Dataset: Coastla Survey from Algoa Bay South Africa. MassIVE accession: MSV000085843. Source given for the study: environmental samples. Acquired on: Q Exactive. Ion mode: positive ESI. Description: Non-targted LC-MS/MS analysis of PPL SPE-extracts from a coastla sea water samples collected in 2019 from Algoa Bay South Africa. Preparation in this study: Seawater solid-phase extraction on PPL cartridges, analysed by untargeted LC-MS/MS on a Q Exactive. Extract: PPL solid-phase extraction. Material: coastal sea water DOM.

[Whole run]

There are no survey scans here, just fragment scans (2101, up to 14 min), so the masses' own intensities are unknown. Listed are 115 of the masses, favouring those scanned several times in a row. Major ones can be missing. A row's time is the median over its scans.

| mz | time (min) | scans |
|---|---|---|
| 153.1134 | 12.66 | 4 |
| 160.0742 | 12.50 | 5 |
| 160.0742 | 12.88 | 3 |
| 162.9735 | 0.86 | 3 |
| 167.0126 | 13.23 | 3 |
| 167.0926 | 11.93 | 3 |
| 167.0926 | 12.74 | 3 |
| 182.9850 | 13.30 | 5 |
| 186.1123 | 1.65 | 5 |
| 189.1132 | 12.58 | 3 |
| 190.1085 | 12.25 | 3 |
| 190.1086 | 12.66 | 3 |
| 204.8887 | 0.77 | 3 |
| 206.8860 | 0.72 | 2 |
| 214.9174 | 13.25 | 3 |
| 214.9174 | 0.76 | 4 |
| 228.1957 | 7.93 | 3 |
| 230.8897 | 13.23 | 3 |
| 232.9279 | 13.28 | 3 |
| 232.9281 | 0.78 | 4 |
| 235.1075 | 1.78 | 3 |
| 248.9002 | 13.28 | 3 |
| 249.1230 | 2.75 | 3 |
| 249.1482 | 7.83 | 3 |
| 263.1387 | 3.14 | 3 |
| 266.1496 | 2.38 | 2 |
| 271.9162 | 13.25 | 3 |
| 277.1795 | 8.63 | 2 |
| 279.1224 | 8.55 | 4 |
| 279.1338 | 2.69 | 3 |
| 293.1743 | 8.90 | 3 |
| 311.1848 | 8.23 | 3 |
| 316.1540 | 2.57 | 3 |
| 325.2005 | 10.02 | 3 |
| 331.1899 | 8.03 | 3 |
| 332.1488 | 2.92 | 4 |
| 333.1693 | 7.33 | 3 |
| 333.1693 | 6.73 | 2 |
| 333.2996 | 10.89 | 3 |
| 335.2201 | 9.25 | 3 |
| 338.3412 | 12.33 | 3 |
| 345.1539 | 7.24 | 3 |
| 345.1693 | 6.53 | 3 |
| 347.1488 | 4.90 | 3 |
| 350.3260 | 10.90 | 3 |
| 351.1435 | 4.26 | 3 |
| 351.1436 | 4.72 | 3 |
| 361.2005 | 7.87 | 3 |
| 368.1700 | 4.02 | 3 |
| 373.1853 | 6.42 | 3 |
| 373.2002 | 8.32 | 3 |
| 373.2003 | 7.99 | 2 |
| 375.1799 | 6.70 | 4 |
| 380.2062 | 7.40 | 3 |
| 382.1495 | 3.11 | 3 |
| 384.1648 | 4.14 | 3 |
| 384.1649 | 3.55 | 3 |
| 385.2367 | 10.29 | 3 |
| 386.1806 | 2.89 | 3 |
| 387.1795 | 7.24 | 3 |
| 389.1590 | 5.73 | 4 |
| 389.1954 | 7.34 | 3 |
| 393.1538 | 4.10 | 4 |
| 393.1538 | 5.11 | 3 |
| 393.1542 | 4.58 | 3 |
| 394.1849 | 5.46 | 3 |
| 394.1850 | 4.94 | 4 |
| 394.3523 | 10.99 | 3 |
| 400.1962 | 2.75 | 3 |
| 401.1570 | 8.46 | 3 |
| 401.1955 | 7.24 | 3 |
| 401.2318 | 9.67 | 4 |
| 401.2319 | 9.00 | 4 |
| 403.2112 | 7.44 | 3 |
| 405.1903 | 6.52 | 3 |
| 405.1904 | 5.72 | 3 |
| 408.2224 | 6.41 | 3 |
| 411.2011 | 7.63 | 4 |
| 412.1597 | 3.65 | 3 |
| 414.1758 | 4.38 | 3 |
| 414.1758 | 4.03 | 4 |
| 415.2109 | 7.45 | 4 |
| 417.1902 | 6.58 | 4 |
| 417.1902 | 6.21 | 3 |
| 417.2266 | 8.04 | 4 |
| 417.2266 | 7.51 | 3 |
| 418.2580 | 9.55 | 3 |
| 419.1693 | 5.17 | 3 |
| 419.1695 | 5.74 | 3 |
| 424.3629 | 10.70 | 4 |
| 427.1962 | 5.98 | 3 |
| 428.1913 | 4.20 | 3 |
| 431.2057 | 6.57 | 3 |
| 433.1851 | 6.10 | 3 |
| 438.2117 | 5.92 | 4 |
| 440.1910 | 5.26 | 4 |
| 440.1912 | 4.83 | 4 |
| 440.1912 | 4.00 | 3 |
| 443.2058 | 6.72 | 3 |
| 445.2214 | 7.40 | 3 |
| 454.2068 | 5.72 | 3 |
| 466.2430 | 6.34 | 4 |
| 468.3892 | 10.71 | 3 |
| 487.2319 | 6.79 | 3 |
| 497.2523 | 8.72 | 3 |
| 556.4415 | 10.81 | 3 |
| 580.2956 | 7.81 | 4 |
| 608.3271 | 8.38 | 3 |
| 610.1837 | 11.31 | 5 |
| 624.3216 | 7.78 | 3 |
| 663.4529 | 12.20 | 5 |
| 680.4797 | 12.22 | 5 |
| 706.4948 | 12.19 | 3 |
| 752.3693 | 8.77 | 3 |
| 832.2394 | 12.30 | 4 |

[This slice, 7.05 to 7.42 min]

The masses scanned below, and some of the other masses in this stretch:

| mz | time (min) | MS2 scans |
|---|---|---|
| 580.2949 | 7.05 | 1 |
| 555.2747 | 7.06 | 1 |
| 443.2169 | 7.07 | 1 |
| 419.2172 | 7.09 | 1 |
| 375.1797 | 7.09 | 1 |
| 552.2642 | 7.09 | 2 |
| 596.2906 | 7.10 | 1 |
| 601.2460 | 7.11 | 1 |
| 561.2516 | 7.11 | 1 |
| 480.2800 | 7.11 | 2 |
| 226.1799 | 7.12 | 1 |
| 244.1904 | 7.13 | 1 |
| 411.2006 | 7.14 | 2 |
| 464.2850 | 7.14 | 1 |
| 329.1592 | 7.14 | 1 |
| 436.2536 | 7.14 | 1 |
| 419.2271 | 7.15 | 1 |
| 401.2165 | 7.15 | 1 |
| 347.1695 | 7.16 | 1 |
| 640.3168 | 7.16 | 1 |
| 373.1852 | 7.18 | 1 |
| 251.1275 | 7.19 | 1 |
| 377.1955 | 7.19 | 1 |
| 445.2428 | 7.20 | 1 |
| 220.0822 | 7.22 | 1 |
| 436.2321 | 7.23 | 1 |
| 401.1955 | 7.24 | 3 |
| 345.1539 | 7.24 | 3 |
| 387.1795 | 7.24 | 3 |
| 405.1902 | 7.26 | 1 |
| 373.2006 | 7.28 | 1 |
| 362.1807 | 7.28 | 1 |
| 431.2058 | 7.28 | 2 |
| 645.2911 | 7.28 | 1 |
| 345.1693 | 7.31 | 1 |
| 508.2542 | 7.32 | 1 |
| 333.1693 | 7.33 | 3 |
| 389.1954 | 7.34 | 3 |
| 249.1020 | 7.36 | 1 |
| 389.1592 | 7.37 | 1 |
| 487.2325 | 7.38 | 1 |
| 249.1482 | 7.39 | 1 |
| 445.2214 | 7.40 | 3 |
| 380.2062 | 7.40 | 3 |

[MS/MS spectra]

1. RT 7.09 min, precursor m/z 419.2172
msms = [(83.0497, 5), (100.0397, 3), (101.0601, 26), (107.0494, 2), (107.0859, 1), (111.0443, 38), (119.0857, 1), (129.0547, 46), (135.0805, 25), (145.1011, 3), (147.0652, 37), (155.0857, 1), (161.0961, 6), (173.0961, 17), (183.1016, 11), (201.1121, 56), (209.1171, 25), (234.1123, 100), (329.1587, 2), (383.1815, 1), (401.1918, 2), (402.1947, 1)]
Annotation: C22H31N2O6+; most likely C22H27NO6 as [M+NH4]+. No structure assigned.
Ranked candidates for C22H27NO6 [M+NH4]+: 0.16 CC(C)(c1ccc(OCC(O)CO)cc1)c1ccc(OCC2CNC(=O)O2)cc1 (in silico); 0.84 none of these
Peak assignments: m/z 83.0497 C5H7O+; m/z 101.0601 C5H9O2+; m/z 111.0443 C6H7O2+; m/z 129.0547 C6H9O3+; m/z 135.0805 C9H11O+; m/z 147.0652 C6H11O4+; m/z 161.0961 C11H13O+; m/z 173.0961 C12H13O+; m/z 183.1016 C10H15O3+; m/z 201.1121 C10H17O4+; m/z 209.1171 C12H17O3+; m/z 234.1123 C13H16NO3+

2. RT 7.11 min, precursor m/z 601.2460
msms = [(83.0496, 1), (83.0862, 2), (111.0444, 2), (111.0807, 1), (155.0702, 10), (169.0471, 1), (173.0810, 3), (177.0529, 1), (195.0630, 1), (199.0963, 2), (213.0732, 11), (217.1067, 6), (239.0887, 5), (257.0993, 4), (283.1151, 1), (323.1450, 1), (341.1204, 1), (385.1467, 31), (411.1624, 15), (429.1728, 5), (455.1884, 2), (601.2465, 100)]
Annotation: C26H42NaO14+; most likely C26H42O14 as [M+Na]+. No structure assigned. Class: Carboxylic acids and derivatives.
Ranked candidates for C26H42O14 [M+Na]+: 0.09 O=C(O)CCCCC(=O)OCCOCCOC(=O)CCCCC(=O)OCCOCCOC(=O)CCCCC(=O)O (in silico); 0.03 O=C(CCCCC(=O)OCCOC(=O)CCCCC(=O)OCCOC(=O)CCCCC(=O)OCCO)OCCO (in silico); 0.88 none of these
Peak assignments: m/z 83.0862 C6H11+; m/z 111.0444 C6H7O2+; m/z 155.0702 C8H11O3+; m/z 169.0471 C6H10NaO4+; m/z 173.0810 C8H13O4+; m/z 195.0630 C8H12NaO4+; m/z 199.0963 C10H15O4+; m/z 213.0732 C8H14NaO5+; m/z 217.1067 C10H17O5+; m/z 239.0887 C10H16NaO5+; m/z 257.0993 C10H18NaO6+; m/z 385.1467 C16H26NaO9+; m/z 411.1624 C18H28NaO9+; m/z 429.1728 C18H30NaO10+; m/z 455.1884 C20H32NaO10+; m/z 601.2465 C26H42NaO14+ precursor

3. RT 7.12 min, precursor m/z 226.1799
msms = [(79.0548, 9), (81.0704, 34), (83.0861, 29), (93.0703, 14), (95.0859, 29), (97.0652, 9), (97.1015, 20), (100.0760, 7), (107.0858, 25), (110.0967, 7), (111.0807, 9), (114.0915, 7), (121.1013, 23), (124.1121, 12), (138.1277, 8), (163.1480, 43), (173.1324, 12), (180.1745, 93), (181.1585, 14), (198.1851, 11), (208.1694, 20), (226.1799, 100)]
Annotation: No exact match. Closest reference: Brassylic acid, O=C(O)CCCCCCCCCCCC(=O)O ([M+H-H2O]+ 227.1642), shifted by -0.9840 (+HN -O). (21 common, 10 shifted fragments) Ion formula C13H24NO2+. Reads as O replaced by NH (such as acid to amide). Treat the relationship as a lead only.
Peak assignments: m/z 79.0548 C6H7+; m/z 81.0704 C6H9+; m/z 83.0861 C6H11+; m/z 93.0703 C7H9+; m/z 95.0859 C7H11+; m/z 97.0652 C6H9O+; m/z 97.1015 C7H13+; m/z 100.0760 C5H10NO+; m/z 107.0858 C8H11+; m/z 110.0967 C7H12N+; m/z 111.0807 C7H11O+; m/z 114.0915 C6H12NO+; m/z 121.1013 C9H13+; m/z 124.1121 C8H14N+; m/z 138.1277 C9H16N+; m/z 163.1480 C12H19+; m/z 173.1324 C13H17+; m/z 180.1745 C12H22N+; m/z 181.1585 C12H21O+; m/z 208.1694 C13H22NO+; m/z 226.1799 C13H24NO2+ precursor

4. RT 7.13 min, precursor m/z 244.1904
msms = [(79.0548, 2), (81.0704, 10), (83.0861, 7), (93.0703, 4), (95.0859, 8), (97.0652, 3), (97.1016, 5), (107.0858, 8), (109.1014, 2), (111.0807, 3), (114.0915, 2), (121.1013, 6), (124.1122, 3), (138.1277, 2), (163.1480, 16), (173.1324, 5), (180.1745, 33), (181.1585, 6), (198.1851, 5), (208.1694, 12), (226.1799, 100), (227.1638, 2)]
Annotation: C13H26NO3+; most likely C13H25NO3 as [M+H]+. No structure assigned.
Ranked candidates for C13H25NO3 [M+H]+: 0.21 13-amino-13-oxotridecanoic acid, NC(=O)CCCCCCCCCCCC(=O)O (in silico); 0.79 none of these
Peak assignments: m/z 81.0704 C6H9+; m/z 83.0861 C6H11+; m/z 95.0859 C7H11+; m/z 97.1016 C7H13+; m/z 107.0858 C8H11+; m/z 121.1013 C9H13+; m/z 163.1480 C12H19+; m/z 173.1324 C13H17+; m/z 180.1745 C12H22N+; m/z 181.1585 C12H21O+; m/z 198.1851 C12H24NO+; m/z 208.1694 C13H22NO+; m/z 226.1799 C13H24NO2+

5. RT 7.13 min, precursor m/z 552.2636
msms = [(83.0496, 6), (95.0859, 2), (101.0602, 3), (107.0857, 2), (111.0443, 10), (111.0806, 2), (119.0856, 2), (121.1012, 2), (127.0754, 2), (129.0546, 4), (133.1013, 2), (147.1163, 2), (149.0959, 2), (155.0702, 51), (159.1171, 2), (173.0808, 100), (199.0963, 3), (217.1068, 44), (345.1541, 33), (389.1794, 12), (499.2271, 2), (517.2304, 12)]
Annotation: C24H42NO13+; most likely C24H38O13 as [M+NH4]+. No structure assigned.
Ranked candidates for C24H38O13 [M+NH4]+: 0.08 O=C(O)CCCCC(=O)OCCOC(=O)CCCCC(=O)OCCOC(=O)CCCCC(=O)OCCO (in silico); 0.03 O=C(O)CCCCC(=O)OCCOCCOC(=O)CCCCC(=O)OCCOC(=O)CCCCC(=O)O (in silico); 0.89 none of these
Peak assignments: m/z 83.0496 C5H7O+; m/z 111.0443 C6H7O2+; m/z 155.0702 C8H11O3+; m/z 173.0808 C8H13O4+; m/z 217.1068 C10H17O5+; m/z 345.1541 C16H25O8+

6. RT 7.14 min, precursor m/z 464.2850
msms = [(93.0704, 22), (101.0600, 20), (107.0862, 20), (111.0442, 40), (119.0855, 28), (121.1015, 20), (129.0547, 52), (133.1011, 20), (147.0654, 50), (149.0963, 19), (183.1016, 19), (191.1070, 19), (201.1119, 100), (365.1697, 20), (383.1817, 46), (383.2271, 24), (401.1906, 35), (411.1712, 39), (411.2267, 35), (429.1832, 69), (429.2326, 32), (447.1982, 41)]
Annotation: The ion is C22H42NO9+.
Peak assignments: m/z 93.0704 C7H9+; m/z 101.0600 C5H9O2+; m/z 107.0862 C8H11+; m/z 111.0442 C6H7O2+; m/z 119.0855 C9H11+; m/z 121.1015 C9H13+; m/z 129.0547 C6H9O3+; m/z 133.1011 C10H13+; m/z 147.0654 C6H11O4+; m/z 149.0963 C10H13O+; m/z 183.1016 C10H15O3+; m/z 191.1070 C12H15O2+; m/z 201.1119 C10H17O4+; m/z 383.2271 C17H35O9+

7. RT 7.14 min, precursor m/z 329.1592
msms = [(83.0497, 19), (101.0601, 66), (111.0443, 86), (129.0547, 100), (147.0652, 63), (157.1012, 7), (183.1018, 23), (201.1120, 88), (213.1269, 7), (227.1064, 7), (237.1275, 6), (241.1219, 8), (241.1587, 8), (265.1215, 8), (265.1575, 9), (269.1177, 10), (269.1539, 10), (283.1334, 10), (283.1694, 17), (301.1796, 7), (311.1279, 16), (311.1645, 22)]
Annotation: The ion is C16H25O7+.
Ranked candidates for C16H26O8 [M+H-H2O]+: 0.16 6-[4-(5-carboxypentanoyloxy)butoxy]-6-oxohexanoic acid, O=C(O)CCCCC(=O)OCCCCOC(=O)CCCCC(=O)O; 0.12 6-[3-(5-carboxypentanoyloxy)butoxy]-6-oxohexanoic acid, CC(CCOC(=O)CCCCC(=O)O)OC(=O)CCCCC(=O)O; 0.12 CC(COC(=O)CCCCC(=O)O)COC(=O)CCCCC(=O)O; 0.60 none of these
Peak assignments: m/z 83.0497 C5H7O+; m/z 101.0601 C5H9O2+; m/z 111.0443 C6H7O2+; m/z 129.0547 C6H9O3+; m/z 147.0652 C6H11O4+; m/z 157.1012 C12H13+; m/z 183.1018 C10H15O3+; m/z 201.1120 C10H17O4+; m/z 213.1269 C15H17O+; m/z 227.1064 C15H15O2+

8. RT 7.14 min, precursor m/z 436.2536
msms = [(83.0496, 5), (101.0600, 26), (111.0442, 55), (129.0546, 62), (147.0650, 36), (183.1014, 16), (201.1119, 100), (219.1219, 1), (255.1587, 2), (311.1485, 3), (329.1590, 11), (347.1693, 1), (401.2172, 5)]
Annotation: [M+NH4]+ of C20H34O9, probably (AA-BD)2 linear, O=C(O)CCCCC(=O)OCCCCOC(=O)CCCCC(=O)OCCCCO. Class: Hydroxy acids and derivatives.
Ranked candidates for C20H34O9 [M+NH4]+: 0.82 (AA-BD)2 linear, O=C(O)CCCCC(=O)OCCCCOC(=O)CCCCC(=O)OCCCCO; 0.18 none of these
Peak assignments: m/z 83.0496 C5H7O+; m/z 101.0600 C5H9O2+ (piece *CCCCC(=O)O); m/z 111.0442 C6H7O2+; m/z 129.0546 C6H9O3+; m/z 147.0650 C6H11O4+ (piece *OC(=O)CCCCC(=O)O); m/z 183.1014 C10H15O3+; m/z 201.1119 C10H17O4+; m/z 401.2172 C20H33O8+

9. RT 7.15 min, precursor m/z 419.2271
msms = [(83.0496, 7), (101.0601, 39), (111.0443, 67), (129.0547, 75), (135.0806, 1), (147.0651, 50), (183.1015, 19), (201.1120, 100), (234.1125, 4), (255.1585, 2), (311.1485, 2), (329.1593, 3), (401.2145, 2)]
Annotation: Appears at about the same time as scan 8, and the two masses fit one molecule, C20H34O9, as [M+NH4]+ there and [M+H]+ here. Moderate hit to (AA-BD)2 linear, O=C(O)CCCCC(=O)OCCCCOC(=O)CCCCC(=O)OCCCCO; C20H34O9 as [M+H]+. The formula is firmer than the structure.
Peak assignments: m/z 83.0496 C5H7O+; m/z 101.0601 C5H9O2+; m/z 111.0443 C6H7O2+; m/z 129.0547 C6H9O3+; m/z 147.0651 C6H11O4+; m/z 183.1015 C10H15O3+; m/z 201.1120 C10H17O4+; m/z 329.1593 C16H25O7+

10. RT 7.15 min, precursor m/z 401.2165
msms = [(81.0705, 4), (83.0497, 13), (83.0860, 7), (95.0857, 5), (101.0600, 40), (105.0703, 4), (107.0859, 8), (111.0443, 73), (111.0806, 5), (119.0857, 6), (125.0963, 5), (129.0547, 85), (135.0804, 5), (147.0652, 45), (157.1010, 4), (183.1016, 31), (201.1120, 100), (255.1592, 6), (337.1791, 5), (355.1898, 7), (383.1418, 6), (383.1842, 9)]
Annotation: Appears at about the same time as scan 8, and together they fit one molecule, C20H34O9, as [M+NH4]+ there and [M+H-H2O]+ here. So this ion is probably C20H33O8+.
Peak assignments: m/z 81.0705 C6H9+; m/z 83.0497 C5H7O+; m/z 83.0860 C6H11+; m/z 95.0857 C7H11+; m/z 101.0600 C5H9O2+; m/z 105.0703 C8H9+; m/z 107.0859 C8H11+; m/z 111.0443 C6H7O2+; m/z 111.0806 C7H11O+; m/z 119.0857 C9H11+; m/z 125.0963 C8H13O+; m/z 129.0547 C6H9O3+; m/z 135.0804 C9H11O+; m/z 147.0652 C6H11O4+; m/z 157.1010 C12H13+; m/z 183.1016 C10H15O3+; m/z 201.1120 C10H17O4+; m/z 255.1592 C14H23O4+

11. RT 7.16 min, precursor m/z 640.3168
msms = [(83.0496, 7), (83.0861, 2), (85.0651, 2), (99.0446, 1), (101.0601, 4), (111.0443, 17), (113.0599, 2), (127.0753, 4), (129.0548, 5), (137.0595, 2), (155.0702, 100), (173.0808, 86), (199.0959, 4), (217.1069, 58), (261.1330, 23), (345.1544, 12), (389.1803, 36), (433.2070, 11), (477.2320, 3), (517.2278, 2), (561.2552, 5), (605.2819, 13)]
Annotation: C28H50NO15+; most likely C28H46O15 as [M+NH4]+. No structure assigned.
Peak assignments: m/z 83.0496 C5H7O+; m/z 101.0601 C5H9O2+; m/z 111.0443 C6H7O2+; m/z 129.0548 C6H9O3+; m/z 155.0702 C8H11O3+; m/z 173.0808 C8H13O4+; m/z 199.0959 C10H15O4+; m/z 217.1069 C10H17O5+; m/z 261.1330 C12H21O6+; m/z 345.1544 C16H25O8+; m/z 389.1803 C18H29O9+; m/z 433.2070 C20H33O10+; m/z 561.2552 C26H41O13+; m/z 605.2819 C28H45O14+

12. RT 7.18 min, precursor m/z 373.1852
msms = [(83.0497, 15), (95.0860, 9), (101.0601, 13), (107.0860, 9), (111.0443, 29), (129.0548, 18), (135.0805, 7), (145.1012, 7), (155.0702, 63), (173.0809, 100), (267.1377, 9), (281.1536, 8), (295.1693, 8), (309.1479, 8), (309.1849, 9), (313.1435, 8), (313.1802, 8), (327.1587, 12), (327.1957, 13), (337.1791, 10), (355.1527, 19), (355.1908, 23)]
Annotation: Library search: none. Ranked ion formulas (unconfirmed): C18H29O8+, score 0.68. The first would be C18H28O8 as [M+H]+. Assuming C18H29O8+: fragment formulas: 173.0809 C8H13O4+, 155.0702 C8H11O3+, 145.1012 C11H13+, 135.0805 C9H11O+, 129.0548 C6H9O3+, 111.0443 C6H7O2+, 107.0860 C8H11+, 101.0601 C5H9O2+, 95.0860 C7H11+, 83.0497 C5H7O+.

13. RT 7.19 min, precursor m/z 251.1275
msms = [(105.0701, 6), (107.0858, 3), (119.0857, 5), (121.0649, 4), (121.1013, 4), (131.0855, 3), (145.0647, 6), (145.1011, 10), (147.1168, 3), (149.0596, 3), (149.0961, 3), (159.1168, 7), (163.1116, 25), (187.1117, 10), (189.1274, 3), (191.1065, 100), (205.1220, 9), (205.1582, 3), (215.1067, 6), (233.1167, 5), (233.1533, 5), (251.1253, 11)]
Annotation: C14H19O4+; most likely C14H18O4 as [M+H]+. No structure assigned.
Peak assignments: m/z 105.0701 C8H9+; m/z 119.0857 C9H11+; m/z 121.0649 C8H9O+; m/z 145.0647 C10H9O+; m/z 145.1011 C11H13+; m/z 159.1168 C12H15+; m/z 163.1116 C11H15O+; m/z 187.1117 C13H15O+; m/z 191.1065 C12H15O2+; m/z 205.1220 C13H17O2+; m/z 215.1067 C14H15O2+; m/z 233.1167 C14H17O3+; m/z 251.1253 C14H19O4+ precursor

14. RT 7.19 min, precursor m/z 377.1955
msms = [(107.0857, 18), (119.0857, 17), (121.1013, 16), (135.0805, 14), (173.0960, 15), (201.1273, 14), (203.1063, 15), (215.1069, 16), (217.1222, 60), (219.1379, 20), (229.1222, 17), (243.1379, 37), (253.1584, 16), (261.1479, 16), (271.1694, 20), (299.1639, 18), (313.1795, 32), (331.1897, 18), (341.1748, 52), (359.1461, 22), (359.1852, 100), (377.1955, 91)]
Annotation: C21H29O6+; most likely C21H28O6 as [M+H]+. No structure assigned.
Peak assignments: m/z 107.0857 C8H11+; m/z 119.0857 C9H11+; m/z 121.1013 C9H13+; m/z 135.0805 C9H11O+; m/z 173.0960 C12H13O+; m/z 201.1273 C14H17O+; m/z 203.1063 C13H15O2+; m/z 215.1069 C14H15O2+; m/z 217.1222 C14H17O2+; m/z 219.1379 C14H19O2+; m/z 229.1222 C15H17O2+; m/z 243.1379 C16H19O2+; m/z 253.1584 C18H21O+; m/z 271.1694 C18H23O2+; m/z 299.1639 C19H23O3+; m/z 313.1795 C20H25O3+; m/z 341.1748 C21H25O4+; m/z 359.1852 C21H27O5+; m/z 377.1955 C21H29O6+ precursor

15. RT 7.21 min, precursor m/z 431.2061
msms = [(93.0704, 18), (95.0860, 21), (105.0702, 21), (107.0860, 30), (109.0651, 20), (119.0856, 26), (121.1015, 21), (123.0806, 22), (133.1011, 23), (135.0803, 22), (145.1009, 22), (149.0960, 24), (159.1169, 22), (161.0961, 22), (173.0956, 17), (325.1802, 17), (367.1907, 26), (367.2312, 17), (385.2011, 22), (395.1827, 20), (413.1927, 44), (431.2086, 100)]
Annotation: C24H31O7+; most likely C24H30O7 as [M+H]+. No structure assigned.
Peak assignments: m/z 93.0704 C7H9+; m/z 95.0860 C7H11+; m/z 105.0702 C8H9+; m/z 107.0860 C8H11+; m/z 109.0651 C7H9O+; m/z 119.0856 C9H11+; m/z 121.1015 C9H13+; m/z 123.0806 C8H11O+; m/z 133.1011 C10H13+; m/z 135.0803 C9H11O+; m/z 145.1009 C11H13+; m/z 149.0960 C10H13O+; m/z 159.1169 C12H15+; m/z 161.0961 C11H13O+; m/z 173.0956 C12H13O+; m/z 325.1802 C21H25O3+; m/z 367.1907 C23H27O4+; m/z 385.2011 C23H29O5+; m/z 431.2086 C24H31O7+ precursor

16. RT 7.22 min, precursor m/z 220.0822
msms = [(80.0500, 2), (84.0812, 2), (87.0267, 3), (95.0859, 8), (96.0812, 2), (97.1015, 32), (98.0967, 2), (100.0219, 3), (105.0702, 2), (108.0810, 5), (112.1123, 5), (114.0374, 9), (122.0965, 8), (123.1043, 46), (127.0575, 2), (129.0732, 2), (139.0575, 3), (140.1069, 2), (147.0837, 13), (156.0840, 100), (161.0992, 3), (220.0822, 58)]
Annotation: Formula C9H17NOS2, ion [M+H]+. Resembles 7-Methylsulfinylheptyl isothiocyanate (CS(=O)CCCCCCCN=C=S) but not peak for peak; possibly an isomer.
Peak assignments: m/z 80.0500 C5H6N+; m/z 95.0859 C7H11+; m/z 97.1015 C7H13+; m/z 100.0219 C4H6NS+; m/z 108.0810 C7H10N+; m/z 112.1123 C7H14N+; m/z 114.0374 C5H8NS+; m/z 122.0965 C8H12N+; m/z 147.0837 C7H15OS+; m/z 156.0840 C8H14NS+; m/z 220.0822 C9H18NOS2+ precursor

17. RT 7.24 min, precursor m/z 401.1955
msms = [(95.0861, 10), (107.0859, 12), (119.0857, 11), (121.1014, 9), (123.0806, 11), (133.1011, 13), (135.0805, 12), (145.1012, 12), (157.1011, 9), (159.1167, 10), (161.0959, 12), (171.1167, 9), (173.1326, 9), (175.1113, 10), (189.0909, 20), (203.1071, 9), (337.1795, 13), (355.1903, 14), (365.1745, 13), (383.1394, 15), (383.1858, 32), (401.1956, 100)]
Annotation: C23H29O6+; most likely C23H28O6 as [M+H]+. No structure assigned.
Ranked candidates for C23H28O6 [M+H]+: 0.32 CC12CCC(=O)C=C1CC(C(=O)O)C1C3CCC4(CCC(=O)O4)C3(C)CC3OC312; 0.06 CC12CC3OC34C(C3CC5(CC(=O)CCC54C)OC3=O)C1CCC21CCC(=O)O1; 0.05 CC12CCC(=O)C=C1CC(C(=O)O)C1C2C(=O)CC2(C)C1CCC21CCC(=O)O1; 0.04 CC12CCC(=O)C=C1C(O)C1C(=O)OC23CCC2(C)C(CCC24CCC(=O)O4)C13; 0.53 none of these
Peak assignments: m/z 95.0861 C7H11+; m/z 107.0859 C8H11+; m/z 119.0857 C9H11+; m/z 121.1014 C9H13+; m/z 123.0806 C8H11O+; m/z 133.1011 C10H13+; m/z 135.0805 C9H11O+; m/z 145.1012 C11H13+; m/z 157.1011 C12H13+; m/z 159.1167 C12H15+; m/z 161.0959 C11H13O+; m/z 171.1167 C13H15+; m/z 173.1326 C13H17+; m/z 175.1113 C12H15O+; m/z 189.0909 C12H13O2+; m/z 203.1071 C13H15O2+; m/z 337.1795 C22H25O3+; m/z 355.1903 C22H27O4+; m/z 365.1745 C23H25O4+; m/z 383.1858 C23H27O5+; m/z 401.1956 C23H29O6+ precursor

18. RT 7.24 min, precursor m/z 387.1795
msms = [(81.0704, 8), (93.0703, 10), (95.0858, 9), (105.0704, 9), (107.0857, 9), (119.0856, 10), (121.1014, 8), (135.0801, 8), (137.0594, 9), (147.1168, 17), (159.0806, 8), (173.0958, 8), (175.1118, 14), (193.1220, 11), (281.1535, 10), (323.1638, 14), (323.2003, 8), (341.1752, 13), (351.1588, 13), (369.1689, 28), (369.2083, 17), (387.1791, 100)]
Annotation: The ion is C22H27O6+.
Ranked candidates for C22H26O6 [M+H]+: 0.06 C=CC12OC1(C(C)C)C(O)C1OC13C1(C)CCC4=C(COC4=O)C1CC1OC123; 0.05 CC1=CC(=O)C2CC(=O)C3C(C)(C(O)C(=O)C4(C)CC(=O)C(O)=CC34C)C2C1; 0.89 none of these
Peak assignments: m/z 81.0704 C6H9+; m/z 93.0703 C7H9+; m/z 95.0858 C7H11+; m/z 105.0704 C8H9+; m/z 107.0857 C8H11+; m/z 119.0856 C9H11+; m/z 121.1014 C9H13+; m/z 135.0801 C9H11O+; m/z 137.0594 C8H9O2+; m/z 147.1168 C11H15+; m/z 159.0806 C11H11O+; m/z 173.0958 C12H13O+; m/z 175.1118 C12H15O+; m/z 193.1220 C12H17O2+; m/z 281.1535 C19H21O2+; m/z 323.1638 C21H23O3+; m/z 341.1752 C21H25O4+; m/z 351.1588 C22H23O4+; m/z 387.1791 C22H27O6+ precursor

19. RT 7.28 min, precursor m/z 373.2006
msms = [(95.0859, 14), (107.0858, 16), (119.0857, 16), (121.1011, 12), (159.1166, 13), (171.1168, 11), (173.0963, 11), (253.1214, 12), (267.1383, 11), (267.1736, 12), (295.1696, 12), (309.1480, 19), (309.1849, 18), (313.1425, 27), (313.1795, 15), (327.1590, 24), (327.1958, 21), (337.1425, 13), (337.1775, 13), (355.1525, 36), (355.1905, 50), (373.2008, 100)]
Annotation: The ion is C22H29O5+.
Peak assignments: m/z 95.0859 C7H11+; m/z 107.0858 C8H11+; m/z 119.0857 C9H11+; m/z 121.1011 C9H13+; m/z 159.1166 C12H15+; m/z 171.1168 C13H15+; m/z 173.0963 C12H13O+; m/z 267.1383 C18H19O2+; m/z 295.1696 C20H23O2+; m/z 309.1849 C21H25O2+; m/z 313.1795 C20H25O3+; m/z 327.1590 C20H23O4+; m/z 327.1958 C21H27O3+; m/z 355.1905 C22H27O4+; m/z 373.2008 C22H29O5+ precursor

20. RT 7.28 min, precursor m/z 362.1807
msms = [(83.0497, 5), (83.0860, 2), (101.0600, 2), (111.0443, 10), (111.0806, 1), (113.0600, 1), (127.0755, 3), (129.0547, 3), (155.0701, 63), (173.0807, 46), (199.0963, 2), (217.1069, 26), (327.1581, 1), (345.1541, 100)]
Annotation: Tentatively 1,4,11,14-tetraoxacycloicosane-5,10,15,20-tetrone, O=C1CCCCC(=O)OCCOC(=O)CCCCC(=O)OCCO1 (C16H24O8, [M+NH4]+).
Ranked candidates for C16H24O8 [M+NH4]+: 0.54 1,4,11,14-tetraoxacycloicosane-5,10,15,20-tetrone, O=C1CCCCC(=O)OCCOC(=O)CCCCC(=O)OCCO1; 0.03 1,6,11,16-tetraoxacycloicosane-2,5,12,15-tetrone, O=C1CCC(=O)OCCCCOC(=O)CCC(=O)OCCCCO1; 0.43 none of these
Peak assignments: m/z 83.0497 C5H7O+; m/z 111.0443 C6H7O2+; m/z 155.0701 C8H11O3+; m/z 173.0807 C8H13O4+; m/z 217.1069 C10H17O5+; m/z 345.1541 C16H25O8+

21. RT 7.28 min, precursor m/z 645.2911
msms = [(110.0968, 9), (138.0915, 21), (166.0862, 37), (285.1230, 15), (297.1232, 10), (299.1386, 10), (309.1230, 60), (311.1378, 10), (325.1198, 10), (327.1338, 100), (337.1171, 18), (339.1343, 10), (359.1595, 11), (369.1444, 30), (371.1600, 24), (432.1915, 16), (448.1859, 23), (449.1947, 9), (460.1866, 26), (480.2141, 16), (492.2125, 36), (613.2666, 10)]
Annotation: [M+H]+ of C35H40N4O8; a weak lead is C=CC1=C(C)C(CC2=NC(=C3c4[nH]c(Cc5[nH]c(C=O)c(C)c5CCO)c(C)c4C(=O)C3C(=O)OC)C(CCC(=O)O)C2C)NC1=O or something close to it.
Ranked candidates for C35H40N4O8 [M+H]+: 0.30 C=CC1=C(C)C(CC2=NC(=C3c4[nH]c(Cc5[nH]c(C=O)c(C)c5CCO)c(C)c4C(=O)C3C(=O)OC)C(CCC(=O)O)C2C)NC1=O; 0.70 none of these
Peak assignments: m/z 110.0968 C7H12N+; m/z 138.0915 C8H12NO+; m/z 166.0862 C9H12NO2+; m/z 285.1230 C16H17N2O3+; m/z 297.1232 C17H17N2O3+; m/z 299.1386 C17H19N2O3+; m/z 309.1230 C18H17N2O3+; m/z 325.1198 C18H17N2O4+; m/z 327.1338 C18H19N2O4+; m/z 337.1171 C16H19NO7+•; m/z 339.1343 C19H19N2O4+; m/z 369.1444 C20H21N2O5+; m/z 371.1600 C20H23N2O5+; m/z 432.1915 C25H26N3O4+; m/z 448.1859 C22H28N2O8+•; m/z 460.1866 C26H26N3O5+; m/z 480.2141 C26H30N3O6+; m/z 492.2125 C27H30N3O6+; m/z 613.2666 C34H37N4O7+

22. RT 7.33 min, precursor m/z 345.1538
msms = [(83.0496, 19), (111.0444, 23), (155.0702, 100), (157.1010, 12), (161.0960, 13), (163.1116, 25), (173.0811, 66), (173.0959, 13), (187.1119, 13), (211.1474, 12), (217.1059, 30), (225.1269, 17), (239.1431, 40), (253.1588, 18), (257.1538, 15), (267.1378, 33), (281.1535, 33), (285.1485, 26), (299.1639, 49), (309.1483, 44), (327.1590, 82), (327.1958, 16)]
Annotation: Appears at about the same time as scan 20, and together they fit one molecule, C16H24O8, as [M+NH4]+ there and [M+H]+ here. That would make the ion C16H25O8+.

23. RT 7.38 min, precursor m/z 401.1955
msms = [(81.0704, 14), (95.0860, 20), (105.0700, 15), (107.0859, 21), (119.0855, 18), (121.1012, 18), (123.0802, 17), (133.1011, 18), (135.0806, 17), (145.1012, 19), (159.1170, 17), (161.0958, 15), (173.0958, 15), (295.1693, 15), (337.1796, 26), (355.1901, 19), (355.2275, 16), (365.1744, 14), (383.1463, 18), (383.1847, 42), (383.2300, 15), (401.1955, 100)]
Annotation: The ion is C23H29O6+.
Peak assignments: m/z 81.0704 C6H9+; m/z 95.0860 C7H11+; m/z 105.0700 C8H9+; m/z 107.0859 C8H11+; m/z 119.0855 C9H11+; m/z 121.1012 C9H13+; m/z 123.0802 C8H11O+; m/z 133.1011 C10H13+; m/z 135.0806 C9H11O+; m/z 145.1012 C11H13+; m/z 159.1170 C12H15+; m/z 161.0958 C11H13O+; m/z 173.0958 C12H13O+; m/z 295.1693 C20H23O2+; m/z 337.1796 C22H25O3+; m/z 355.1901 C22H27O4+; m/z 365.1744 C23H25O4+; m/z 401.1955 C23H29O6+ precursor

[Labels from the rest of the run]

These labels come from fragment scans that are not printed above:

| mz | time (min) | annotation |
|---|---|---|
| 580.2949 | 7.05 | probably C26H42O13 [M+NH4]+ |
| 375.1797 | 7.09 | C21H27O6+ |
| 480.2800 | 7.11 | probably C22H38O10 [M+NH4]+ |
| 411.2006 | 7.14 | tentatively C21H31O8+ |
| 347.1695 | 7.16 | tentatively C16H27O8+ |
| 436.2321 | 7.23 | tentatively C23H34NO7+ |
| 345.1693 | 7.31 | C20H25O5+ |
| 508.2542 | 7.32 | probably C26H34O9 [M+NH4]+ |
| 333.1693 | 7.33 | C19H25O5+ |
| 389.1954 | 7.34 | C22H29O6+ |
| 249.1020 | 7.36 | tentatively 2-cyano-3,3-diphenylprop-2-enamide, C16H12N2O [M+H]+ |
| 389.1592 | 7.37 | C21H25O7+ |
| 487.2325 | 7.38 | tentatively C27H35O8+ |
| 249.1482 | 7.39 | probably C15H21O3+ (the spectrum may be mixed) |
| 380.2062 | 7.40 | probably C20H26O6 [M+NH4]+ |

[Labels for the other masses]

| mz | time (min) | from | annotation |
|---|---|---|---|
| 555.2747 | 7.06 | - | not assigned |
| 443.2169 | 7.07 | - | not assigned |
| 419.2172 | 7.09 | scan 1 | probably C22H27NO6 [M+NH4]+ |
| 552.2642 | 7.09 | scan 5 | probably C24H38O13 [M+NH4]+ |
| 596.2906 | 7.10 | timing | probably [M+NH4]+ of the molecule that gives 601.2460 (C26H42O14) |
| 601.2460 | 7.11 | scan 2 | probably C26H42O14 [M+Na]+ |
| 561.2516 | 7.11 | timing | probably [M+H-H2O]+ of the molecule that gives 601.2460 (C26H42O14) |
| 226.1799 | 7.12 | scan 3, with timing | probably [M+H-H2O]+ of the molecule that gives 244.1904 (C13H25NO3) |
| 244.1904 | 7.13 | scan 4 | probably C13H25NO3 [M+H]+ |
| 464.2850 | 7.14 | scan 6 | C22H42NO9+ |
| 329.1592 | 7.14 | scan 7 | C16H25O7+ |
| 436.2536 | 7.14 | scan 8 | likely (AA-BD)2 linear, C20H34O9 [M+NH4]+, usually a lab contaminant |
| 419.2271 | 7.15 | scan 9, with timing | probably [M+H]+ of the molecule that gives 436.2536 (likely (AA-BD)2 linear), usually a lab contaminant |
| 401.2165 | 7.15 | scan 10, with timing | probably [M+H-H2O]+ of the molecule that gives 436.2536 (likely (AA-BD)2 linear), usually a lab contaminant |
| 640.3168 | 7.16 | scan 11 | probably C28H46O15 [M+NH4]+ |
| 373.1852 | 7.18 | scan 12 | not assigned |
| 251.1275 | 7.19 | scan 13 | probably C14H18O4 [M+H]+ |
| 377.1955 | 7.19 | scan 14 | probably C21H28O6 [M+H]+ |
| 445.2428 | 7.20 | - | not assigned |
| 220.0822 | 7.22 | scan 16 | tentatively 7-Methylsulfinylheptyl isothiocyanate or an isomer, C9H17NOS2 [M+H]+ |
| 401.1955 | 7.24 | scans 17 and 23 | probably C23H28O6 [M+H]+ |
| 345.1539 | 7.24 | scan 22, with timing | probably [M+H]+ of the molecule that gives 362.1807 (C16H24O8), usually a lab contaminant |
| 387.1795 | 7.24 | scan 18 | C22H27O6+ |
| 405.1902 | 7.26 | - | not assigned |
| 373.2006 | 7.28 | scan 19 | C22H29O5+ |
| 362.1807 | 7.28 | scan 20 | tentatively 1,4,11,14-tetraoxacycloicosane-5,10,15,20-tetrone, C16H24O8 [M+NH4]+, usually a lab contaminant |
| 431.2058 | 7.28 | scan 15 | probably C24H30O7 [M+H]+ |
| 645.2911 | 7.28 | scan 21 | tentatively C=CC1=C(C)C(CC2=NC(=C3c4[nH]c(Cc5[nH]c(C=O)c(C)c5CCO)c(C)c4C(=O)C3C(=O)OC)C(CCC(=O)O)C2C)NC1=O or an isomer, C35H40N4O8 [M+H]+ |
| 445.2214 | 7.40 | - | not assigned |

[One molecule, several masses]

- At 7.11 min, 3 masses probably come from one molecule, C26H42O14: 601.2460 [M+Na]+, 596.2906 [M+NH4]+ and 561.2516 [M+H-H2O]+.
- At 7.13 min, 2 masses probably come from one molecule, C13H25NO3: 244.1904 [M+H]+ and 226.1799 [M+H-H2O]+.
- At 7.14 min, 3 masses probably come from one molecule, likely (AA-BD)2 linear (C20H34O9), usually a lab contaminant: 436.2536 [M+NH4]+, 419.2271 [M+H]+ and 401.2165 [M+H-H2O]+.
- At 7.28 min, 2 masses probably come from one molecule, tentatively 1,4,11,14-tetraoxacycloicosane-5,10,15,20-tetrone (C16H24O8), usually a lab contaminant: 362.1807 [M+NH4]+ and 345.1539 [M+H]+.